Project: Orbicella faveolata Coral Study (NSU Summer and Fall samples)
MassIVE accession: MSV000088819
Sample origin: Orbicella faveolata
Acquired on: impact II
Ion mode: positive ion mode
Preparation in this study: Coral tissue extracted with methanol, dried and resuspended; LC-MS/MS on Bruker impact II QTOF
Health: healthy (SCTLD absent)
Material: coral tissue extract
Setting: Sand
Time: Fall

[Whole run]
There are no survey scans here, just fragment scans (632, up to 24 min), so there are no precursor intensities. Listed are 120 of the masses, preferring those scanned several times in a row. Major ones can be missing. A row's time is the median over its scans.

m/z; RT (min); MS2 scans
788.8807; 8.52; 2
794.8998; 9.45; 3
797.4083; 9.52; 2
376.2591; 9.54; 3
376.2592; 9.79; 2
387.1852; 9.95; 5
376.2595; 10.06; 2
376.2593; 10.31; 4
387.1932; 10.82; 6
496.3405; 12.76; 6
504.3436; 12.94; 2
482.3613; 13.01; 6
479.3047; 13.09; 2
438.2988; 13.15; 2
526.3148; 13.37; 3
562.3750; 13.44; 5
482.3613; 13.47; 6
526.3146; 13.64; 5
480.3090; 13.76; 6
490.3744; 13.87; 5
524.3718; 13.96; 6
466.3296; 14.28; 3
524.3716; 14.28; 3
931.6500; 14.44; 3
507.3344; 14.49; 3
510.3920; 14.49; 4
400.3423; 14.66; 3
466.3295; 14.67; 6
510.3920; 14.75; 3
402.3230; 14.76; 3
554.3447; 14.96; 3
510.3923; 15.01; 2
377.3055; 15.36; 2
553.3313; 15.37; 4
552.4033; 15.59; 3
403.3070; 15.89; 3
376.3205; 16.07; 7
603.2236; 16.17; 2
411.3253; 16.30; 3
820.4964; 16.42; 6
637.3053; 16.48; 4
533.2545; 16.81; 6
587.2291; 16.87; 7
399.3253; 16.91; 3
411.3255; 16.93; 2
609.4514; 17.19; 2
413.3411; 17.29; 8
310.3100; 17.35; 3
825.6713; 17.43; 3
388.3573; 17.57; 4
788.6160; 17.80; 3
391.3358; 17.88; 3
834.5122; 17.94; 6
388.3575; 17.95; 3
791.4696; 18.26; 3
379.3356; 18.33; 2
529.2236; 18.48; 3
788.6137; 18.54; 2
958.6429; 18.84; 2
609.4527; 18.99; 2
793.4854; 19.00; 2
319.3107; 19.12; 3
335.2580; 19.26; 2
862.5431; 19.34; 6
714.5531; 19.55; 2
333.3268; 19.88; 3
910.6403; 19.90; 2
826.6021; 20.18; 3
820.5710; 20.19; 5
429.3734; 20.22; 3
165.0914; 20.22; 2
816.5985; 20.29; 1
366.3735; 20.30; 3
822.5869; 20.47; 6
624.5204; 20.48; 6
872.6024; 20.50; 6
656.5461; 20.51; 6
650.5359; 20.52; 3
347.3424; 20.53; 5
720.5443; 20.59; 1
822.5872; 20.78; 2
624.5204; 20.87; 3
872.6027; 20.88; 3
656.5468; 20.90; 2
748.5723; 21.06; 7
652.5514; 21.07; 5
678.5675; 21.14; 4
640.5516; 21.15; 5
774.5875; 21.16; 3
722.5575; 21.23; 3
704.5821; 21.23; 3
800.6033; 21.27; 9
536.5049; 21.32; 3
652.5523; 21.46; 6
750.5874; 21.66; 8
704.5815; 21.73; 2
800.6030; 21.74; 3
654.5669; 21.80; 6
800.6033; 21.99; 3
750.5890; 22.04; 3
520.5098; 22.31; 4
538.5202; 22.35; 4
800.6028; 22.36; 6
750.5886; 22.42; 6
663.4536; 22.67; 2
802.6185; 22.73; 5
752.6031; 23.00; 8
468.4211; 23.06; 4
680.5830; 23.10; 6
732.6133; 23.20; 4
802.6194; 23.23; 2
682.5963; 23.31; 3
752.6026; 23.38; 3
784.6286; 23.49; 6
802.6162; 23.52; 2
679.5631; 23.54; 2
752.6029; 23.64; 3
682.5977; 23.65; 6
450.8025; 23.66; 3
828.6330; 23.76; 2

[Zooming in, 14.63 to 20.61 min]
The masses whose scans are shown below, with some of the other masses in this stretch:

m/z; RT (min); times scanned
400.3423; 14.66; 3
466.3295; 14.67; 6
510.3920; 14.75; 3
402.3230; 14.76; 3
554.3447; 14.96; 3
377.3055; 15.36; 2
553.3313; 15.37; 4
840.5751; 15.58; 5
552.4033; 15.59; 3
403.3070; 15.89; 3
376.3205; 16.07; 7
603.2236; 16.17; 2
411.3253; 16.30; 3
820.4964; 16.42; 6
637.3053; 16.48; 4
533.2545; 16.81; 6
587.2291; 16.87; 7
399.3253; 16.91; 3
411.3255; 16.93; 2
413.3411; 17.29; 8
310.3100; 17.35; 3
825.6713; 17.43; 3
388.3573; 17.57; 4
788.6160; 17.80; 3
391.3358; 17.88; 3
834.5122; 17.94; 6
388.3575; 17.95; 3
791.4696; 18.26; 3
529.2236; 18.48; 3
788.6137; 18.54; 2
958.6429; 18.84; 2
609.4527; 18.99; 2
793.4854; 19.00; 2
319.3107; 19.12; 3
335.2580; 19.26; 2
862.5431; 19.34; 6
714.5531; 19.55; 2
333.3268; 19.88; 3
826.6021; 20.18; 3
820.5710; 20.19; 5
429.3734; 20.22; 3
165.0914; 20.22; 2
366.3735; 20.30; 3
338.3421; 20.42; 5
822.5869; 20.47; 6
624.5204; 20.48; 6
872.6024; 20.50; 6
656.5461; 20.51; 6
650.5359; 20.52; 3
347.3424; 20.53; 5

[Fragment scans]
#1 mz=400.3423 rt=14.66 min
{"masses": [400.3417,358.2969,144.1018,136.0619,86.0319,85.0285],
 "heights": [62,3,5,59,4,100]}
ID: The ion is C23H46NO4+. Estimated probability 1.00. Class: Fatty Acyls.
Peak assignments: 85.0285 = C4H5O2+; 136.0619 = C4H10NO4+; 144.1018 = C7H14NO2+; 400.3417 = precursor

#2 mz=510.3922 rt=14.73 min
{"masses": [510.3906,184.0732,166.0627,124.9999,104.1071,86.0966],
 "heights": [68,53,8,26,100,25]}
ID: Lipid LPC O-18:0 (C26H56NO6P, [M+H]+), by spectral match. Branching and the place of the chain on the backbone are not determined. Compound class: ether lysophosphatidylcholine.
Peak assignments: 86.0966 = C5H12N+; 104.1071 = C5H14NO+; 124.9999 = C2H6O4P+; 166.0627 = C5H13NO3P+; 184.0732 = C5H15NO4P+; 510.3906 = precursor

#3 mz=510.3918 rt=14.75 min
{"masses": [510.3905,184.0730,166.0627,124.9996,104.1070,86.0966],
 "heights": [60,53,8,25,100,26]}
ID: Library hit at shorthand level: LPC O-18:0 | C26H56NO6P | [M+H]+. The spectrum gives chain length, not branching or attachment site. Compound class: ether lysophosphatidylcholine.
Peak assignments: 86.0966 = C5H12N+; 104.1070 = C5H14NO+; 124.9996 = C2H6O4P+; 166.0627 = C5H13NO3P+; 184.0730 = C5H15NO4P+; 510.3905 = precursor

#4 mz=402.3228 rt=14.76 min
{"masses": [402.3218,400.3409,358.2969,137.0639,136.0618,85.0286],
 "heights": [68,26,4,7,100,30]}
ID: Ion C23H40N5O+, likely [M+H]+ of C23H39N5O; structure open. Estimated probability 0.98.
Peak assignments: 136.0618 = C5H6N5+; 402.3218 = precursor
Structure candidates for C23H39N5O [M+H]+, most likely first: 20% CCCCCCCCCCCCCCCCCC(=O)Nc1ncnc2nc[nH]c12 (in silico); 80% not listed

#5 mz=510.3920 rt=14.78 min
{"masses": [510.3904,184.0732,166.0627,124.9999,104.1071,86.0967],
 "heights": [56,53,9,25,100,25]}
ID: Lipid LPC O-18:0 (C26H56NO6P, [M+H]+), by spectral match. Branching and the place of the chain on the backbone are not determined. Class: ether lysophosphatidylcholine.
Peak assignments: 86.0967 = C5H12N+; 104.1071 = C5H14NO+; 124.9999 = C2H6O4P+; 166.0627 = C5H13NO3P+; 184.0732 = C5H15NO4P+; 510.3904 = precursor

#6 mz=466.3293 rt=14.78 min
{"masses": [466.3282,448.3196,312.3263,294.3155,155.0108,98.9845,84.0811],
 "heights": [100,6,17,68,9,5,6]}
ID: Ion C23H49NO6P+, likely [M+H]+ of C23H48NO6P; structure open. Estimated probability 0.95. Class: Glycerophospholipids.
Peak assignments: 84.0811 = C5H10N+; 98.9845 = H4O4P+; 155.0108 = C3H8O5P+; 294.3155 = C20H40N+; 312.3263 = C20H42NO+; 448.3196 = C23H47NO5P+ (H2O lost); 466.3282 = precursor

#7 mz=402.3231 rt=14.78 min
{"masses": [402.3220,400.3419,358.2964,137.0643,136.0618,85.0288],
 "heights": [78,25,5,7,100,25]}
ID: Ion C23H40N5O+, likely [M+H]+ of C23H39N5O; structure open. Estimated probability 0.98.
Peak assignments: 136.0618 = C5H6N5+; 358.2964 = C21H36N5+ (C2H4O lost); 402.3220 = precursor
Structure candidates for C23H39N5O [M+H]+, most likely first: 20% CCCCCCCCCCCCCCCCCC(=O)Nc1ncnc2nc[nH]c12 (in silico); 80% not listed

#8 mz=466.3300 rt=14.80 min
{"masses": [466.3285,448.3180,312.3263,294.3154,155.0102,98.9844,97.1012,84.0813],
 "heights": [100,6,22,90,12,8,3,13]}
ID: Ion C23H49NO6P+, likely [M+H]+ of C23H48NO6P; structure open. Estimated probability 0.94. Class: Glycerophospholipids.
Peak assignments: 84.0813 = C5H10N+; 98.9844 = H4O4P+; 155.0102 = C3H8O5P+; 294.3154 = C20H40N+; 312.3263 = C20H42NO+; 448.3180 = C23H47NO5P+ (H2O lost); 466.3285 = precursor

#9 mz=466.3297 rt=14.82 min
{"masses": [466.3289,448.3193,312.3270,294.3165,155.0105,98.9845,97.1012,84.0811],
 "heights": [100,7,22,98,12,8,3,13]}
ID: Ion C23H49NO6P+, likely [M+H]+ of C23H48NO6P; structure open. Estimated probability 0.94. Class: Glycerophospholipids.
Peak assignments: 84.0811 = C5H10N+; 98.9845 = H4O4P+; 155.0105 = C3H8O5P+; 294.3165 = C20H40N+; 312.3270 = C20H42NO+; 448.3193 = C23H47NO5P+ (H2O lost); 466.3289 = precursor

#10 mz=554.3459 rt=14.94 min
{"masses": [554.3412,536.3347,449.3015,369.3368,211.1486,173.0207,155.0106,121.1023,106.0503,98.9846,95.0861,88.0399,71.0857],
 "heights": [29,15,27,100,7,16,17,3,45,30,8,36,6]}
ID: Lipid LPS 20:0 (C26H52NO9P, [M+H]+); chains and positions are not fixed. Estimated probability 0.91.
Peak assignments: 71.0857 = C5H11+; 88.0399 = C3H6NO2+; 95.0861 = C7H11+; 98.9846 = H4O4P+; 106.0503 = C3H8NO3+; 155.0106 = C3H8O5P+; 173.0207 = C3H10O6P+; 211.1486 = C16H19+; 369.3368 = C23H45O3+; 536.3347 = C26H51NO8P+ (H2O lost); 554.3412 = precursor

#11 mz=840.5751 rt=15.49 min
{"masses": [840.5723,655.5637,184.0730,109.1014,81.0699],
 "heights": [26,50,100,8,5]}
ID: Lipid PS 40:4 (C46H82NO10P, [M+H]+); chains and positions are not fixed. Estimated probability 0.95.
Peak assignments: 81.0699 = C6H9+; 109.1014 = C8H13+; 184.0730 = C5H15NO4P+; 840.5723 = precursor

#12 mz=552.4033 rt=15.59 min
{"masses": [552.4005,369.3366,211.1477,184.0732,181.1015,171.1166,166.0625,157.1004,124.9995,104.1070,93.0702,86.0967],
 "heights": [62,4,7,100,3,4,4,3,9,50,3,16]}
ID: Lipid: LPC 20:0 (C28H58NO7P, [M+H]+).
Peak assignments: 86.0967 = C5H12N+; 104.1070 = C5H14NO+; 124.9995 = C2H6O4P+; 184.0732 = C5H15NO4P+; 369.3366 = C23H45O3+; 552.4005 = precursor

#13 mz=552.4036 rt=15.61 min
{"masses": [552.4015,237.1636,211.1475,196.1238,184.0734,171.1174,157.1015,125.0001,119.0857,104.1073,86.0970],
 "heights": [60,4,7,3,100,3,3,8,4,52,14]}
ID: Lipid: LPC 20:0 (C28H58NO7P, [M+H]+).
Peak assignments: 86.0970 = C5H12N+; 104.1073 = C5H14NO+; 119.0857 = C9H11+; 125.0001 = C2H6O4P+; 184.0734 = C5H15NO4P+; 211.1475 = C9H24O3P+; 237.1636 = C18H21+; 552.4015 = precursor

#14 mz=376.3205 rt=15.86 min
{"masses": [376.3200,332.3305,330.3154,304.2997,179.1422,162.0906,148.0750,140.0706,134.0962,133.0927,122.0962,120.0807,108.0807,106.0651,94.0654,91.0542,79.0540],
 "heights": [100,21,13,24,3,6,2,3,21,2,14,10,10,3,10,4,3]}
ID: The ion is C24H42NO2+. Estimated probability 0.99.
Peak assignments: 79.0540 = C6H7+; 91.0542 = C7H7+; 94.0654 = C6H8N+; 106.0651 = C7H8N+; 108.0807 = C7H10N+; 120.0807 = C8H10N+; 122.0962 = C8H12N+; 134.0962 = C9H12N+; 140.0706 = C7H10NO2+; 304.2997 = C21H38N+ (C3H4O2 lost); 330.3154 = C23H40N+ (CH2O2 lost); 376.3200 = precursor

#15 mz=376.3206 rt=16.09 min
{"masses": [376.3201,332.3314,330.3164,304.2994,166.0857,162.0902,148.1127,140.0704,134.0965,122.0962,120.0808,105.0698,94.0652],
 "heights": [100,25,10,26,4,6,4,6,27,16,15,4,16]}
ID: The ion is C24H42NO2+. Estimated probability 0.99.
Peak assignments: 94.0652 = C6H8N+; 105.0698 = C8H9+; 120.0808 = C8H10N+; 122.0962 = C8H12N+; 134.0965 = C9H12N+; 140.0704 = C7H10NO2+; 148.1127 = C10H14N+; 304.2994 = C21H38N+ (C3H4O2 lost); 330.3164 = C23H40N+ (CH2O2 lost); 332.3314 = C23H42N+ (CO2 lost); 376.3201 = precursor

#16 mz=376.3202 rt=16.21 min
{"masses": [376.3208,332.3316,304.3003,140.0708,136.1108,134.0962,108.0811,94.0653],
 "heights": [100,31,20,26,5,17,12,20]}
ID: The ion is C24H42NO2+. Estimated probability 0.99.
Peak assignments: 94.0653 = C6H8N+; 108.0811 = C7H10N+; 134.0962 = C9H12N+; 140.0708 = C7H10NO2+; 304.3003 = C21H38N+ (C3H4O2 lost); 332.3316 = C23H42N+ (CO2 lost); 376.3208 = precursor

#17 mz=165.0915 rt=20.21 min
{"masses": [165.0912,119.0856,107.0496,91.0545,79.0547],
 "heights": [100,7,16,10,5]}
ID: The ion is C10H13O2+. Possibly formed in the source. Estimated probability 1.00.
Peak assignments: 79.0547 = C6H7+ (C4H6O2 lost); 91.0545 = C7H7+ (C3H6O2 lost); 107.0496 = C7H7O+ (C3H6O lost); 119.0856 = C9H11+ (CH2O2 lost); 165.0912 = precursor

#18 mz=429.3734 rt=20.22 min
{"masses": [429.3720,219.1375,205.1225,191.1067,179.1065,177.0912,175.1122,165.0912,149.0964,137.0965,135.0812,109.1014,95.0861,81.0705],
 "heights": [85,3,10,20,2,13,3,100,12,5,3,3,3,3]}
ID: The ion is C29H49O2+. Estimated probability 0.99. Class: Prenol lipids.
Peak assignments: 137.0965 = C9H13O+; 149.0964 = C10H13O+; 165.0912 = C10H13O2+; 177.0912 = C11H13O2+; 191.1067 = C12H15O2+; 205.1225 = C13H17O2+; 429.3720 = precursor

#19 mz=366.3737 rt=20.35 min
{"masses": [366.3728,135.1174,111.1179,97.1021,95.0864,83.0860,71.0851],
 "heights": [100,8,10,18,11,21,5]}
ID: The ion is C24H48NO+. Estimated probability 0.97.
Peak assignments: 71.0851 = C5H11+; 83.0860 = C6H11+; 95.0864 = C7H11+; 97.1021 = C7H13+; 111.1179 = C8H15+; 135.1174 = C10H15+; 366.3728 = precursor

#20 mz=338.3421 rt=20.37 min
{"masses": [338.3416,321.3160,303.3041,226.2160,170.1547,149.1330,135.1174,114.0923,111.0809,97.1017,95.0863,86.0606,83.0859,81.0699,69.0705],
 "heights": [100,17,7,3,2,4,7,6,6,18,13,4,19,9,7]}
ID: [M+H]+ of C22H43NO. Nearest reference: FA 22:1 amide; the fit is partial. The chain is known only by its carbons and double bonds. Class: fatty acid amide.
Peak assignments: 69.0705 = C5H9+; 81.0699 = C6H9+; 83.0859 = C6H11+; 95.0863 = C7H11+; 97.1017 = C7H13+; 114.0923 = C6H12NO+; 135.1174 = C10H15+; 149.1330 = C11H17+; 303.3041 = C22H39+ (H2O + NH3 lost); 321.3160 = C22H41O+ (NH3 lost); 338.3416 = precursor

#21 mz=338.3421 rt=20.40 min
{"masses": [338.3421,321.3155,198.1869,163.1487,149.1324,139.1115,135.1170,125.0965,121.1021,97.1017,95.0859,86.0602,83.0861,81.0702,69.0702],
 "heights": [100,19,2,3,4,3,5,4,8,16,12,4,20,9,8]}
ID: C22H43NO, [M+H]+: FA 22:1 amide or an isomer (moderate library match). (fatty acid amide).
Peak assignments: 69.0702 = C5H9+; 81.0702 = C6H9+; 83.0861 = C6H11+; 95.0859 = C7H11+; 97.1017 = C7H13+; 121.1021 = C9H13+; 125.0965 = C8H13O+; 135.1170 = C10H15+; 139.1115 = C9H15O+; 149.1324 = C11H17+; 163.1487 = C12H19+; 321.3155 = C22H41O+ (NH3 lost); 338.3421 = precursor

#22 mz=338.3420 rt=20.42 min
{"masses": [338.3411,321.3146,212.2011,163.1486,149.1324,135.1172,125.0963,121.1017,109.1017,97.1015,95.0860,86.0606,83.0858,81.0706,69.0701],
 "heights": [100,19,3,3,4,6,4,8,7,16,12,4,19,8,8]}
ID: C22H43NO, [M+H]+: FA 22:1 amide or an isomer (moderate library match). Belongs to fatty acid amide.
Peak assignments: 69.0701 = C5H9+; 81.0706 = C6H9+; 83.0858 = C6H11+; 95.0860 = C7H11+; 97.1015 = C7H13+; 109.1017 = C8H13+; 121.1017 = C9H13+; 125.0963 = C8H13O+; 135.1172 = C10H15+; 149.1324 = C11H17+; 163.1486 = C12H19+; 321.3146 = C22H41O+ (NH3 lost); 338.3411 = precursor

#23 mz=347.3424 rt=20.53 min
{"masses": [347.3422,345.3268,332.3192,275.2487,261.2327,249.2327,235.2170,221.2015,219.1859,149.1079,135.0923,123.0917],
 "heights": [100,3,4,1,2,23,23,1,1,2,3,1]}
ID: Tentative composition C23H43N2+. Estimated probability 0.71.
Peak assignments: 135.0923 = C8H11N2+; 149.1079 = C9H13N2+; 235.2170 = C15H27N2+; 249.2327 = C16H29N2+ (C7H14 lost); 261.2327 = C17H29N2+ (C6H14 lost); 275.2487 = C18H31N2+ (C5H12 lost); 332.3192 = C22H40N2+•; 347.3422 = precursor

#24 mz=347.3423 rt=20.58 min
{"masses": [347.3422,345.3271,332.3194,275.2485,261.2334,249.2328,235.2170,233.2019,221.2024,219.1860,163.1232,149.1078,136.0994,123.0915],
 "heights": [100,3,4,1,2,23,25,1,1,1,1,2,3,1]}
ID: Tentative composition C23H43N2+. Estimated probability 0.71.
Peak assignments: 136.0994 = C8H12N2+•; 149.1078 = C9H13N2+; 235.2170 = C15H27N2+; 249.2328 = C16H29N2+ (C7H14 lost); 261.2334 = C17H29N2+ (C6H14 lost); 275.2485 = C18H31N2+ (C5H12 lost); 332.3194 = C22H40N2+•; 347.3422 = precursor

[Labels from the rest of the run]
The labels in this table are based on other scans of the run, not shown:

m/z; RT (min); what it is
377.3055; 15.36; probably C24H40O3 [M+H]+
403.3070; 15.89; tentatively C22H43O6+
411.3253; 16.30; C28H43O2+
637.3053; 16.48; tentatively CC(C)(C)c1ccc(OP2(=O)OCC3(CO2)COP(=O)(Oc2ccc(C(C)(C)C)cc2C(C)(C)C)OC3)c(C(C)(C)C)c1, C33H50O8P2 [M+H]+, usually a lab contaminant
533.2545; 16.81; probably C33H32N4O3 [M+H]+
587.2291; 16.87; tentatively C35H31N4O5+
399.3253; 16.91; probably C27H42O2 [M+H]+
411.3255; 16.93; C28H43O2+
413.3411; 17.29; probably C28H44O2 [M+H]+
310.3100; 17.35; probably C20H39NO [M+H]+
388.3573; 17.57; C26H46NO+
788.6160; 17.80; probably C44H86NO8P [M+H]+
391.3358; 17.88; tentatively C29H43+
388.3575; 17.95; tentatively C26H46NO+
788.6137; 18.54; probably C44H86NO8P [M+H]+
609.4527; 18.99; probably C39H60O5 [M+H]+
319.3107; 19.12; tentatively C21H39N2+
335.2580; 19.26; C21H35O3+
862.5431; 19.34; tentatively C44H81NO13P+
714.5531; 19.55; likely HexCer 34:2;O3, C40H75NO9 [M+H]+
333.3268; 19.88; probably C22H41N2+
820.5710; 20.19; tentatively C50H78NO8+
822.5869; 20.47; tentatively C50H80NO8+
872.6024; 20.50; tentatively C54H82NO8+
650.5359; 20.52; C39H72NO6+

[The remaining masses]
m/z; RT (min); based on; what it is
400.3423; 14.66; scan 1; C23H46NO4+
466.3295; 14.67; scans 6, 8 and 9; probably C23H48NO6P [M+H]+
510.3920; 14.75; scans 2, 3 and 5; putatively LPC O-18:0, C26H56NO6P [M+H]+
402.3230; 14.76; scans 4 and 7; probably C23H39N5O [M+H]+
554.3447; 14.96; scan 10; LPS 20:0, C26H52NO9P [M+H]+
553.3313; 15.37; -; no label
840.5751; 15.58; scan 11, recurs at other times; PS 40:4, C46H82NO10P [M+H]+ (perhaps background, or a peak's tail)
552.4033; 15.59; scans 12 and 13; LPC 20:0, C28H58NO7P [M+H]+
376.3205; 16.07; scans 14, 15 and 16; C24H42NO2+
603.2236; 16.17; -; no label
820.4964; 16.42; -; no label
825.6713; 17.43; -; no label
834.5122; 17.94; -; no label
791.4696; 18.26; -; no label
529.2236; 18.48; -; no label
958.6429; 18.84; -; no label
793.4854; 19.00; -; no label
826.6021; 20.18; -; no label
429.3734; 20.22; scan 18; C29H49O2+
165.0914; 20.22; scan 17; C10H13O2+
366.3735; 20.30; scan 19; C24H48NO+
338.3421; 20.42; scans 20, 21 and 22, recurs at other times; tentatively FA 22:1 amide or an isomer, C22H43NO [M+H]+, usually a lab contaminant (perhaps background, or a peak's tail)
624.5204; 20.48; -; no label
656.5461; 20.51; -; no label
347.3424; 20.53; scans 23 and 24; tentatively C23H43N2+